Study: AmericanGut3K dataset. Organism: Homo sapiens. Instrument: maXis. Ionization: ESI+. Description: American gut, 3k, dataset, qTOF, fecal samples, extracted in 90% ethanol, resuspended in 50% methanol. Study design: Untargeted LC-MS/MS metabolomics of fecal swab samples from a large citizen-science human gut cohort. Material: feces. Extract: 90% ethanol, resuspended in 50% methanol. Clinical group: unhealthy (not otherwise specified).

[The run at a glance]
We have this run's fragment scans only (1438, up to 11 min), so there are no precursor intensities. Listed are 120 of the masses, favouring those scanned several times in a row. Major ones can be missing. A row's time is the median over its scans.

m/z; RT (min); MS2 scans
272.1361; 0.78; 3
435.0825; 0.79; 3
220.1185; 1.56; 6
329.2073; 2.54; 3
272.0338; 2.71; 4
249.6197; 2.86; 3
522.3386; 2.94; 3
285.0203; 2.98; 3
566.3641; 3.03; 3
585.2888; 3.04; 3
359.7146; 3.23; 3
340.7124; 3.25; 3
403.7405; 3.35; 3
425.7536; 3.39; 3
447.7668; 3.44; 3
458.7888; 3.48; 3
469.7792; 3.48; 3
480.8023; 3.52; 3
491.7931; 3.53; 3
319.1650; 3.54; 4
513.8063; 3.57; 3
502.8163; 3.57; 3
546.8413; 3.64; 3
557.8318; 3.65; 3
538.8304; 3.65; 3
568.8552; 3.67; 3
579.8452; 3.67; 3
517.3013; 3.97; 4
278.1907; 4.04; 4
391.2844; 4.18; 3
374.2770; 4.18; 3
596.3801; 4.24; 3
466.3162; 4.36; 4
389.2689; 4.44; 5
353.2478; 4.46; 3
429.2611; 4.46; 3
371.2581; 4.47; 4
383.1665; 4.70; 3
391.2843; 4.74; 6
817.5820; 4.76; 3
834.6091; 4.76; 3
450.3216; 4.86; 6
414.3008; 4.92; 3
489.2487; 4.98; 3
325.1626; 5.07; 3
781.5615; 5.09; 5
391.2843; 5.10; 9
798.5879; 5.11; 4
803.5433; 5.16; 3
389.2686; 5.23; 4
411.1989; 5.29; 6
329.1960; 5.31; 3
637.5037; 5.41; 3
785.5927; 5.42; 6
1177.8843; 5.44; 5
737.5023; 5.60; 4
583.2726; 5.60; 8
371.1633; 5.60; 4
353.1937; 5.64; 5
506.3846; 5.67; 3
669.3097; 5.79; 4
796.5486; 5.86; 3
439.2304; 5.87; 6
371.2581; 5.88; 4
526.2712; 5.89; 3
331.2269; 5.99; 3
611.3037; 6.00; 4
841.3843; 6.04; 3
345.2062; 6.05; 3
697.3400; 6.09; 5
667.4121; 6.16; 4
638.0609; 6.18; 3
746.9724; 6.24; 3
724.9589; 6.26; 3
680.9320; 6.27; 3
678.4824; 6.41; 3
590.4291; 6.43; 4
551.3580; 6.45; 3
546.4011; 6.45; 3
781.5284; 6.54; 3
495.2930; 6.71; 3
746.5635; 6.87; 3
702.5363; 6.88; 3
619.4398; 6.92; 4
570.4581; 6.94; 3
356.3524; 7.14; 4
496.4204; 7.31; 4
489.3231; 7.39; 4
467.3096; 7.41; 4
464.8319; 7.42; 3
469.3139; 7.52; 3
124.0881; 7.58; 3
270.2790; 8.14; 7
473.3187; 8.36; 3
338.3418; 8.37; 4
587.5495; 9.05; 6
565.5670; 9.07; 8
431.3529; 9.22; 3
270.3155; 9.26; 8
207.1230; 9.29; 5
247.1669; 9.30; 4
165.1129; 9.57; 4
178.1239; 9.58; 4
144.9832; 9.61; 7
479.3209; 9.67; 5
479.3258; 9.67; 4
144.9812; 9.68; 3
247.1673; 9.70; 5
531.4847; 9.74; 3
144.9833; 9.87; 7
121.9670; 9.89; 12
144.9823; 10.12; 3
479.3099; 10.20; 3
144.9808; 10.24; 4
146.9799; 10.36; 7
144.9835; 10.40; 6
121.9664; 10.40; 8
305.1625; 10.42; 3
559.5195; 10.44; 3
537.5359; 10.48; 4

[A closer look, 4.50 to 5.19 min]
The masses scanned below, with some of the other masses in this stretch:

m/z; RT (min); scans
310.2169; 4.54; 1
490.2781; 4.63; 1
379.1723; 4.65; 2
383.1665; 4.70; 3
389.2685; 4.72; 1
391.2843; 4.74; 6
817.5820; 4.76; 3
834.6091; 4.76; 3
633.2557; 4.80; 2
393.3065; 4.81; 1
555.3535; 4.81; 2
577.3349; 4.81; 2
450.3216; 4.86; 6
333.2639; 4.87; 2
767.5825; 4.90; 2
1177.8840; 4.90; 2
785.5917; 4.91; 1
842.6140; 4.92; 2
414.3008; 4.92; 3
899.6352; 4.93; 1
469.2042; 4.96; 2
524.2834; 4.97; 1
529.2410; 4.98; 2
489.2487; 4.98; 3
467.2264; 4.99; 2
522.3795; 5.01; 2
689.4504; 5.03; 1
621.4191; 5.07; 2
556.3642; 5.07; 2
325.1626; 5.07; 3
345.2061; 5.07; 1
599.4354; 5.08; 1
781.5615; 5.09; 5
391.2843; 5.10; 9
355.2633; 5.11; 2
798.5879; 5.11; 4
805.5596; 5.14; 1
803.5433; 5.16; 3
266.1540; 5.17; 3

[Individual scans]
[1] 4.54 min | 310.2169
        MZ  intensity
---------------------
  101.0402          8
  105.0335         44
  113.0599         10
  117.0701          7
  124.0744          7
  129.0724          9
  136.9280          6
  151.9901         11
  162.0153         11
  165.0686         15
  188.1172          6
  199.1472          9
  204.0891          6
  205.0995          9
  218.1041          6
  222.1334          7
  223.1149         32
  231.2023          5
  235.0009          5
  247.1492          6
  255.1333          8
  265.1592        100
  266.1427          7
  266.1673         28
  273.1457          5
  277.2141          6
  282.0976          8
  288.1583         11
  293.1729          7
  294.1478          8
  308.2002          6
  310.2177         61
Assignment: Composition C21H28NO+; not identified further. Likely class: Benzene and substituted derivatives.
Peak formulas, by exact mass: 105.0335 C7H5O+ | 117.0701 C9H9+ | 124.0744 C7H10NO+ | 165.0686 C13H9+ | 199.1472 C15H19+ | 265.1592 C19H21O+ (loss of C2H7N) | 310.2177 precursor

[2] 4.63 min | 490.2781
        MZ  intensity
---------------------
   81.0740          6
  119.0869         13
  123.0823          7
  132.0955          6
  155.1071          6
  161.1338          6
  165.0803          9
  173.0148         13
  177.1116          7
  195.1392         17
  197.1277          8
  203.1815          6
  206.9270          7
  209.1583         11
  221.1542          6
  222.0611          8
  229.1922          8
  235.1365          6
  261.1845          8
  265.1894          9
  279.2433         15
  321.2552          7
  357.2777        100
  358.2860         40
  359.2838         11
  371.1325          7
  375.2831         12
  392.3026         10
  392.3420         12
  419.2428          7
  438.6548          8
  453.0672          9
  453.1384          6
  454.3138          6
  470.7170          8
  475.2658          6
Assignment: Best ion formula, uncertain: C27H40NO7+. This scan alone may not settle the call.
Peak formulas, by exact mass: 155.1071 C9H15O2+ | 222.0611 C7H12NO7+ | 261.1845 C17H25O2+ | 357.2777 C24H37O2+ | 358.2860 C24H38O2+• | 419.2428 C24H35O6+ (loss of C3H5NO)

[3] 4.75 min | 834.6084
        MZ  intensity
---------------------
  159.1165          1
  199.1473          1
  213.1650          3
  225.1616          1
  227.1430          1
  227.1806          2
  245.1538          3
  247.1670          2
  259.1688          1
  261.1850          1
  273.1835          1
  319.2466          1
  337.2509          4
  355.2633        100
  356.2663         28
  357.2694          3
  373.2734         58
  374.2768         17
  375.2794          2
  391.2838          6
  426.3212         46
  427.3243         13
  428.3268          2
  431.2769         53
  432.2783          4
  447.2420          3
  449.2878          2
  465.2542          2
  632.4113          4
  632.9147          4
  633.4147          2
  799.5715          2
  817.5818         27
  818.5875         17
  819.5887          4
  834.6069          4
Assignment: Composition C48H84NO10+; not identified further. Likely class: Steroids and steroid derivatives.
Peak formulas, by exact mass: 355.2633 C24H35O2+ | 373.2734 C24H37O3+ | 391.2838 C24H39O4+ | 426.3212 C24H44NO5+ | 431.2769 C26H39O5+ | 817.5818 C48H81O10+ (loss of NH3) | 818.5875 C48H82O10+• | 834.6069 precursor

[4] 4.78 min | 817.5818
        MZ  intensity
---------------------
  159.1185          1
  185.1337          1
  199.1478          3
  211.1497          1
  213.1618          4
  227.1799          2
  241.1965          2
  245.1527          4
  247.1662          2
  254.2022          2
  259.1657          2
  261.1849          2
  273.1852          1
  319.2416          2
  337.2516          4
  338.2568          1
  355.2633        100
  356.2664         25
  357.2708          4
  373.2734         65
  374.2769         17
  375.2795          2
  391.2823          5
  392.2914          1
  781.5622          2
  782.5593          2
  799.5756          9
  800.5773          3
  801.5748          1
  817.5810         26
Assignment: Composition C48H81O10+; not identified further. Likely class: Steroids and steroid derivatives.
Peak formulas, by exact mass: 245.1527 C16H21O2+ | 337.2516 C24H33O+ | 355.2633 C24H35O2+ | 373.2734 C24H37O3+ | 391.2823 C24H39O4+ | 817.5810 precursor

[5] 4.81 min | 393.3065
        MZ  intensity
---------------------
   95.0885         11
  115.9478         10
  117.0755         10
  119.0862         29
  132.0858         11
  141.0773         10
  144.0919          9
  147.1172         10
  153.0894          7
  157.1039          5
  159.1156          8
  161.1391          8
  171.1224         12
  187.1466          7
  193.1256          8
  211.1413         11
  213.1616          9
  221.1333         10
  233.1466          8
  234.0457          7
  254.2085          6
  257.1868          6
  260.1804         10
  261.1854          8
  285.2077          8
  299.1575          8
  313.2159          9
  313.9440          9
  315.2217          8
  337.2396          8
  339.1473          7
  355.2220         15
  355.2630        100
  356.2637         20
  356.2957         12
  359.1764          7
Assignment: Fragments with one fitting formula: 161.1391 C6H17N4O+, 147.1172 C11H15+. No confident formula. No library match.

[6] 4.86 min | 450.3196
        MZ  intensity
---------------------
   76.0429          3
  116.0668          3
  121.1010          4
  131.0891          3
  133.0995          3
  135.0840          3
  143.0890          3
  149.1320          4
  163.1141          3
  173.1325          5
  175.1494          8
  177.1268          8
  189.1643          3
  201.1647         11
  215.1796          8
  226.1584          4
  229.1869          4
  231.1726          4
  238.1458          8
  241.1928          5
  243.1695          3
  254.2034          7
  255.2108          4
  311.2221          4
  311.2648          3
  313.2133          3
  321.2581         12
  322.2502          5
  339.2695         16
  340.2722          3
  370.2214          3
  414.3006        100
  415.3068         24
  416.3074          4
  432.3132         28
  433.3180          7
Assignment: [M+H]+ of C26H43NO5. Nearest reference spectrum Glycoursodeoxycholic acid, CC(CCC(=O)NCC(=O)O)C1CCC2C3C(O)CC4CC(O)CCC4(C)C3CCC12C; the fit is partial, so an isomer is as likely. Alternative with the same formula: Glycohyodeoxycholic acid (CC(CCC(=O)NCC(=O)O)C1CCC2C3CC(O)C4CC(O)CCC4(C)C3CCC12C). Compound class: Lipids and lipid-like molecules > Steroids and steroid derivatives.
Peak formulas, by exact mass: 121.1010 C9H13+ | 173.1325 C13H17+ | 177.1268 C12H17O+ | 189.1643 C14H21+ | 215.1796 C16H23+ | 321.2581 C24H33+ | 414.3006 C26H40NO3+ (loss of 2 H2O)

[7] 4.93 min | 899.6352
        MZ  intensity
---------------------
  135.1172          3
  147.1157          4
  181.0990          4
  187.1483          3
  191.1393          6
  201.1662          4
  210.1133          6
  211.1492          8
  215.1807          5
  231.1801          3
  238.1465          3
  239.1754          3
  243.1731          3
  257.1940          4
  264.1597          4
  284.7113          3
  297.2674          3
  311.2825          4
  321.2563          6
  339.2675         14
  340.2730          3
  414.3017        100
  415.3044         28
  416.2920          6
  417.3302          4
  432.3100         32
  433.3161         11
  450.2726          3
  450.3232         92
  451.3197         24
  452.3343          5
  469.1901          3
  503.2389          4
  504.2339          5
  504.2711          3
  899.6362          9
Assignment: Appears at about the same time as scan 6, and together they fit one molecule, C26H43NO5, as [M+H]+ there and [2M+H]+ here. The ion is then C52H87N2O10+.
Peak formulas, by exact mass: 191.1393 C8H19N2O3+ | 321.2563 C24H33+ | 339.2675 C24H35O+ | 414.3017 C29H38N2+• | 432.3100 C26H42NO4+ | 450.3232 C29H42N2O2+• | 451.3197 C30H43O3+ | 452.3343 C26H46NO5+ | 503.2389 C26H35N2O8+ | 899.6362 precursor

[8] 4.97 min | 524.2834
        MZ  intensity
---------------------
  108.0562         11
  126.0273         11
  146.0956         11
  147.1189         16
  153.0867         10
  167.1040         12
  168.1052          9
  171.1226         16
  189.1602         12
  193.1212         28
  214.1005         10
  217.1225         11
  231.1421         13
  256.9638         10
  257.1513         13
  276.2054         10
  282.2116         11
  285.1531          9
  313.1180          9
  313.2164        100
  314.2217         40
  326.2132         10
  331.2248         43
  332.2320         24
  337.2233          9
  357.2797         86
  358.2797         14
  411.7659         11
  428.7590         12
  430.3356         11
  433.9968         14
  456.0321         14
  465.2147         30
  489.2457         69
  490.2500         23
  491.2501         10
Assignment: Best ion formula, uncertain: C27H42NO9+. This ion alone may not settle the call.

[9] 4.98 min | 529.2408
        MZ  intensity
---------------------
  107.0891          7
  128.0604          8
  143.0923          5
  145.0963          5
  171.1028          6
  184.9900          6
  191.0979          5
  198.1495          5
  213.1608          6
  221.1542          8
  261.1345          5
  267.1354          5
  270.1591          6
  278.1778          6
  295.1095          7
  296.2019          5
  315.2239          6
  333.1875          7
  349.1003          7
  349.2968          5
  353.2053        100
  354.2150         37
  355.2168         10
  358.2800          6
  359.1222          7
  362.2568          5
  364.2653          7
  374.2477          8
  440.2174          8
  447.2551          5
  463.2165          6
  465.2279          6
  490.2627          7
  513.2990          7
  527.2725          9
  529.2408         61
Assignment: Best ion formula, uncertain: C27H38NaO9+. This scan alone may not settle the call.

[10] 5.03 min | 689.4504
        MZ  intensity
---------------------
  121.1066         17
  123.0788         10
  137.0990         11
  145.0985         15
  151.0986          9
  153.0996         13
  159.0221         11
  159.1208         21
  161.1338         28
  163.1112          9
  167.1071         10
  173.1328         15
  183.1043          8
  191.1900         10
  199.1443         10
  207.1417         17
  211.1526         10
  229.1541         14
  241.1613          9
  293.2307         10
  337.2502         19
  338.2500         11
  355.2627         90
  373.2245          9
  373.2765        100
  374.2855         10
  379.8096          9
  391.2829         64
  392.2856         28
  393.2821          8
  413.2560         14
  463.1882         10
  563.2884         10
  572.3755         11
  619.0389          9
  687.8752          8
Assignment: Fragments with one fitting formula: 173.1328 C13H17+, 163.1112 C11H15O+. No confident formula. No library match.

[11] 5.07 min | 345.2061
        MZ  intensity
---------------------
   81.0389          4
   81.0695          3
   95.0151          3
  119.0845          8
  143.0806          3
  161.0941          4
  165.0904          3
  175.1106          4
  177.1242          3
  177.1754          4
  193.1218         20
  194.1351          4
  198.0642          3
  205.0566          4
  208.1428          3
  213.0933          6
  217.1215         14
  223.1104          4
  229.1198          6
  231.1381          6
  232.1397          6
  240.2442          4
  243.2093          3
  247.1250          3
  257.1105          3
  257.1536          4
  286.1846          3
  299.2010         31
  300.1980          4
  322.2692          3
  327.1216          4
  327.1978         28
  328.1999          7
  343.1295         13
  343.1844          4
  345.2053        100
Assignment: Tentatively 11-Nor-9-carboxy-.DELTA.9-THC, CCCCCc1cc(O)c2c(c1)OC(C)(C)C1CCC(C(=O)O)=CC21 (C21H28O4, [M+H]+).

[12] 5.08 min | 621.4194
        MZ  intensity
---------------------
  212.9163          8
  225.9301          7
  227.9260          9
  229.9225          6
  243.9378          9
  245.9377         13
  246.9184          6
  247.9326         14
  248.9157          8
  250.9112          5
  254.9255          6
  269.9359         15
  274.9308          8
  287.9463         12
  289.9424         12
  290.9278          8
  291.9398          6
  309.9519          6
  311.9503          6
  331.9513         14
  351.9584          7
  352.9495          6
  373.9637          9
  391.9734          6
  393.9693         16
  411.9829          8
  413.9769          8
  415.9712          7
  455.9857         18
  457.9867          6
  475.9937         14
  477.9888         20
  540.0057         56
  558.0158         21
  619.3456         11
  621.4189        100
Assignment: Best ion formula, uncertain: C30H62NaO11+. This ion alone may not settle the call. Much of the strong signal is not assigned to this ion.

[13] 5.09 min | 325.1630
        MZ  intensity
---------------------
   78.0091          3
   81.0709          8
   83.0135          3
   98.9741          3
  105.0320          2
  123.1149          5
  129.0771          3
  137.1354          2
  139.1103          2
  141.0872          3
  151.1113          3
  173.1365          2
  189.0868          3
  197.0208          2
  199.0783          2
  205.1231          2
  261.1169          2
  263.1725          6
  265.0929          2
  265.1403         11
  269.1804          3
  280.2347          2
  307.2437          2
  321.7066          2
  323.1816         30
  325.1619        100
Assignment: Best ion formula, uncertain: C15H26NaO6+. This scan alone may not settle the call.

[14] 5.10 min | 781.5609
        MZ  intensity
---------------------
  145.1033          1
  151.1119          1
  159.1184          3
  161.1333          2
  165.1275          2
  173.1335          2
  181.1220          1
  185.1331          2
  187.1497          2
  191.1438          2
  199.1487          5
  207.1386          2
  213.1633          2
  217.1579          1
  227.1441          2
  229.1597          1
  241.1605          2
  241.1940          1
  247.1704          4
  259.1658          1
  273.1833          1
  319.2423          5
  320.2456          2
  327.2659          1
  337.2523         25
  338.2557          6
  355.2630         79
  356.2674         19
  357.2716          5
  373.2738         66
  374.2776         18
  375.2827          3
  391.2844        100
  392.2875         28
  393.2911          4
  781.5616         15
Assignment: Composition C48H77O8+; not identified further. Likely class: Steroids and steroid derivatives.
Peak formulas, by exact mass: 199.1487 C15H19+ | 319.2423 C24H31+ | 337.2523 C24H33O+ | 355.2630 C24H35O2+ | 373.2738 C24H37O3+ | 391.2844 C24H39O4+ | 781.5616 precursor

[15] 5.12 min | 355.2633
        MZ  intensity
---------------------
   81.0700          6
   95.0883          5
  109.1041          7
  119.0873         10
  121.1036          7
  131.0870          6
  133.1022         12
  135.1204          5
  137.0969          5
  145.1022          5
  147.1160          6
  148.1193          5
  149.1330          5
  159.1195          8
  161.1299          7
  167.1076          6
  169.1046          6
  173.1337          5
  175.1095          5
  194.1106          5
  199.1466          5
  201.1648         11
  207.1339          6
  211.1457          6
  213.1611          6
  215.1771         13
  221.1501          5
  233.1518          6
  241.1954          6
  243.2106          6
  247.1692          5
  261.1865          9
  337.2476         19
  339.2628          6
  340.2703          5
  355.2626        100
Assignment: Composition C24H35O2+; not identified further. This scan alone may not settle the call.

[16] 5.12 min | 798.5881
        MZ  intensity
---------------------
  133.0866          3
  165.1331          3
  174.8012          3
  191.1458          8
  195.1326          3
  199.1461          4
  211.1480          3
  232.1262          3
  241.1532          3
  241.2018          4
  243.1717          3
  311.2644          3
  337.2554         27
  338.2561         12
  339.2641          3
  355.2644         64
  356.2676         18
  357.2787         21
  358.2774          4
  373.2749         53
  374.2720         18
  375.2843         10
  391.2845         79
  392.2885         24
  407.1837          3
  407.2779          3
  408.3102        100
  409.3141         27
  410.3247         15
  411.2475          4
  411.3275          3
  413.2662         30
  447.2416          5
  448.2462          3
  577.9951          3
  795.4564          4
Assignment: Best ion formula, uncertain: C48H80NO8+. This ion alone may not settle the call.
Peak formulas, by exact mass: 357.2787 C24H37O2+ | 373.2749 C27H35N+• | 391.2845 C24H39O4+ | 408.3102 C24H42NO4+ | 410.3247 C24H44NO4+ | 413.2662 C26H37O4+

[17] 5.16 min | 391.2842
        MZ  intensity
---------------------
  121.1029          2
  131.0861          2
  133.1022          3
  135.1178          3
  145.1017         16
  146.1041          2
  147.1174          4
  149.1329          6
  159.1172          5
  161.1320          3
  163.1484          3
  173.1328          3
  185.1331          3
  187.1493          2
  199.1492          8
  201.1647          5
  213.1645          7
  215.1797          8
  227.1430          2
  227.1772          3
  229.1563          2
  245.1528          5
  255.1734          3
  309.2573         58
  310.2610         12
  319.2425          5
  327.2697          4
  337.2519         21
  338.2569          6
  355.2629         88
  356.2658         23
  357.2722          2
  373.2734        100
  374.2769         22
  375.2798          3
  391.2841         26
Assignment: [M+H]+ of 12-Ketolithocholic acid (C24H38O4); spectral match. CC(CCC(=O)O)C1CCC2C3CCC4CC(O)CCC4(C)C3CC(=O)C12C. Class: Lipids and lipid-like molecules / Steroids and steroid derivatives.
Peak formulas, by exact mass: 145.1017 C11H13+ | 149.1329 C11H17+ | 161.1320 C12H17+ | 163.1484 C12H19+ | 215.1797 C16H23+ | 245.1528 C16H21O2+ | 309.2573 C23H33+ | 319.2425 C24H31+ | 337.2519 C24H33O+ (loss of 3 H2O) | 355.2629 C24H35O2+ (loss of 2 H2O) | 373.2734 C24H37O3+ (loss of H2O) | 391.2841 precursor

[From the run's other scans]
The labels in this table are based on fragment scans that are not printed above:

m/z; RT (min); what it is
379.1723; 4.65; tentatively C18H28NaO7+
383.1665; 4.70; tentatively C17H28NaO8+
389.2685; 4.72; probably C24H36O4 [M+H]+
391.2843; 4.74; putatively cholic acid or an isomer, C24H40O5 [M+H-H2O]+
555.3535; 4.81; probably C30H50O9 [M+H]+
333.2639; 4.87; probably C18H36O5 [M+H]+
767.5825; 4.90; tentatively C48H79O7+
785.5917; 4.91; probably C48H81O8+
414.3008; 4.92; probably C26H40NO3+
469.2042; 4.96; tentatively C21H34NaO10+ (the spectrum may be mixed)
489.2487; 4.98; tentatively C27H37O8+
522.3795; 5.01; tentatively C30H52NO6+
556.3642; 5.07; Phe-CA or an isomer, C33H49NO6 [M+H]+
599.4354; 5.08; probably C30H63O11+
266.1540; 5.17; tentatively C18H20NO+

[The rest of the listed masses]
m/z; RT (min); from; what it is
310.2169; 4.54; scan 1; C21H28NO+
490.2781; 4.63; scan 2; tentatively C27H40NO7+
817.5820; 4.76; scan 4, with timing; probably [2M+H]+ of the molecule that gives 391.2843 (putatively cholic acid or an isomer)
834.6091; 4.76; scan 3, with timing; probably [2M+NH4]+ of the molecule that gives 391.2843 (putatively cholic acid or an isomer)
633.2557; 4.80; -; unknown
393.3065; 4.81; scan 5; unknown
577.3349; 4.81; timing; probably [M+Na]+ of the molecule that gives 555.3535 (C30H50O9)
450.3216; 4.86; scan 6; tentatively Glycoursodeoxycholic acid or an isomer, C26H43NO5 [M+H]+
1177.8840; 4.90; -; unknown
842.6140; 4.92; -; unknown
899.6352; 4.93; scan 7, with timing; probably [2M+H]+ of the molecule that gives 450.3216 (tentatively Glycoursodeoxycholic acid or an isomer)
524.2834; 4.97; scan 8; tentatively C27H42NO9+
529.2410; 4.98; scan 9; tentatively C27H38NaO9+
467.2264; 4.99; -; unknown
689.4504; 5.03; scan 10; unknown
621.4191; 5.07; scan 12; tentatively C30H62NaO11+ (the spectrum may be mixed)
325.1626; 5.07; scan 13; tentatively C15H26NaO6+
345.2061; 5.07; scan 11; tentatively 11-Nor-9-carboxy-.DELTA.9-THC, C21H28O4 [M+H]+
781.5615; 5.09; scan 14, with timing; probably [2M+H]+ of the molecule that gives 391.2843 (putatively 12-Ketolithocholic acid)
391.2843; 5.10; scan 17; putatively 12-Ketolithocholic acid, C24H38O4 [M+H]+
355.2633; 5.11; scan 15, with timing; probably [M+H-2H2O]+ of the molecule that gives 391.2843 (putatively 12-Ketolithocholic acid)
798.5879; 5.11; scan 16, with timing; probably [2M+NH4]+ of the molecule that gives 391.2843 (putatively 12-Ketolithocholic acid)
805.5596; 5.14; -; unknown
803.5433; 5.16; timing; probably [2M+Na]+ of the molecule that gives 391.2843 (putatively 12-Ketolithocholic acid)

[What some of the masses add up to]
- At 4.74 min, 3 masses probably come from one molecule, putatively cholic acid or an isomer (C24H40O5): 391.2843 [M+H-H2O]+, 817.5820 [2M+H]+ and 834.6091 [2M+NH4]+.
- At 4.81 min, 2 masses probably come from one molecule, C30H50O9: 555.3535 [M+H]+ and 577.3349 [M+Na]+.
- At 4.86 min, 2 masses probably come from one molecule, tentatively Glycoursodeoxycholic acid or an isomer (C26H43NO5): 450.3216 [M+H]+ and 899.6352 [2M+H]+.
- At 5.10 min, 5 masses probably come from one molecule, putatively 12-Ketolithocholic acid (C24H38O4): 391.2843 [M+H]+, 355.2633 [M+H-2H2O]+, 781.5615 [2M+H]+, 803.5433 [2M+Na]+ and 798.5879 [2M+NH4]+.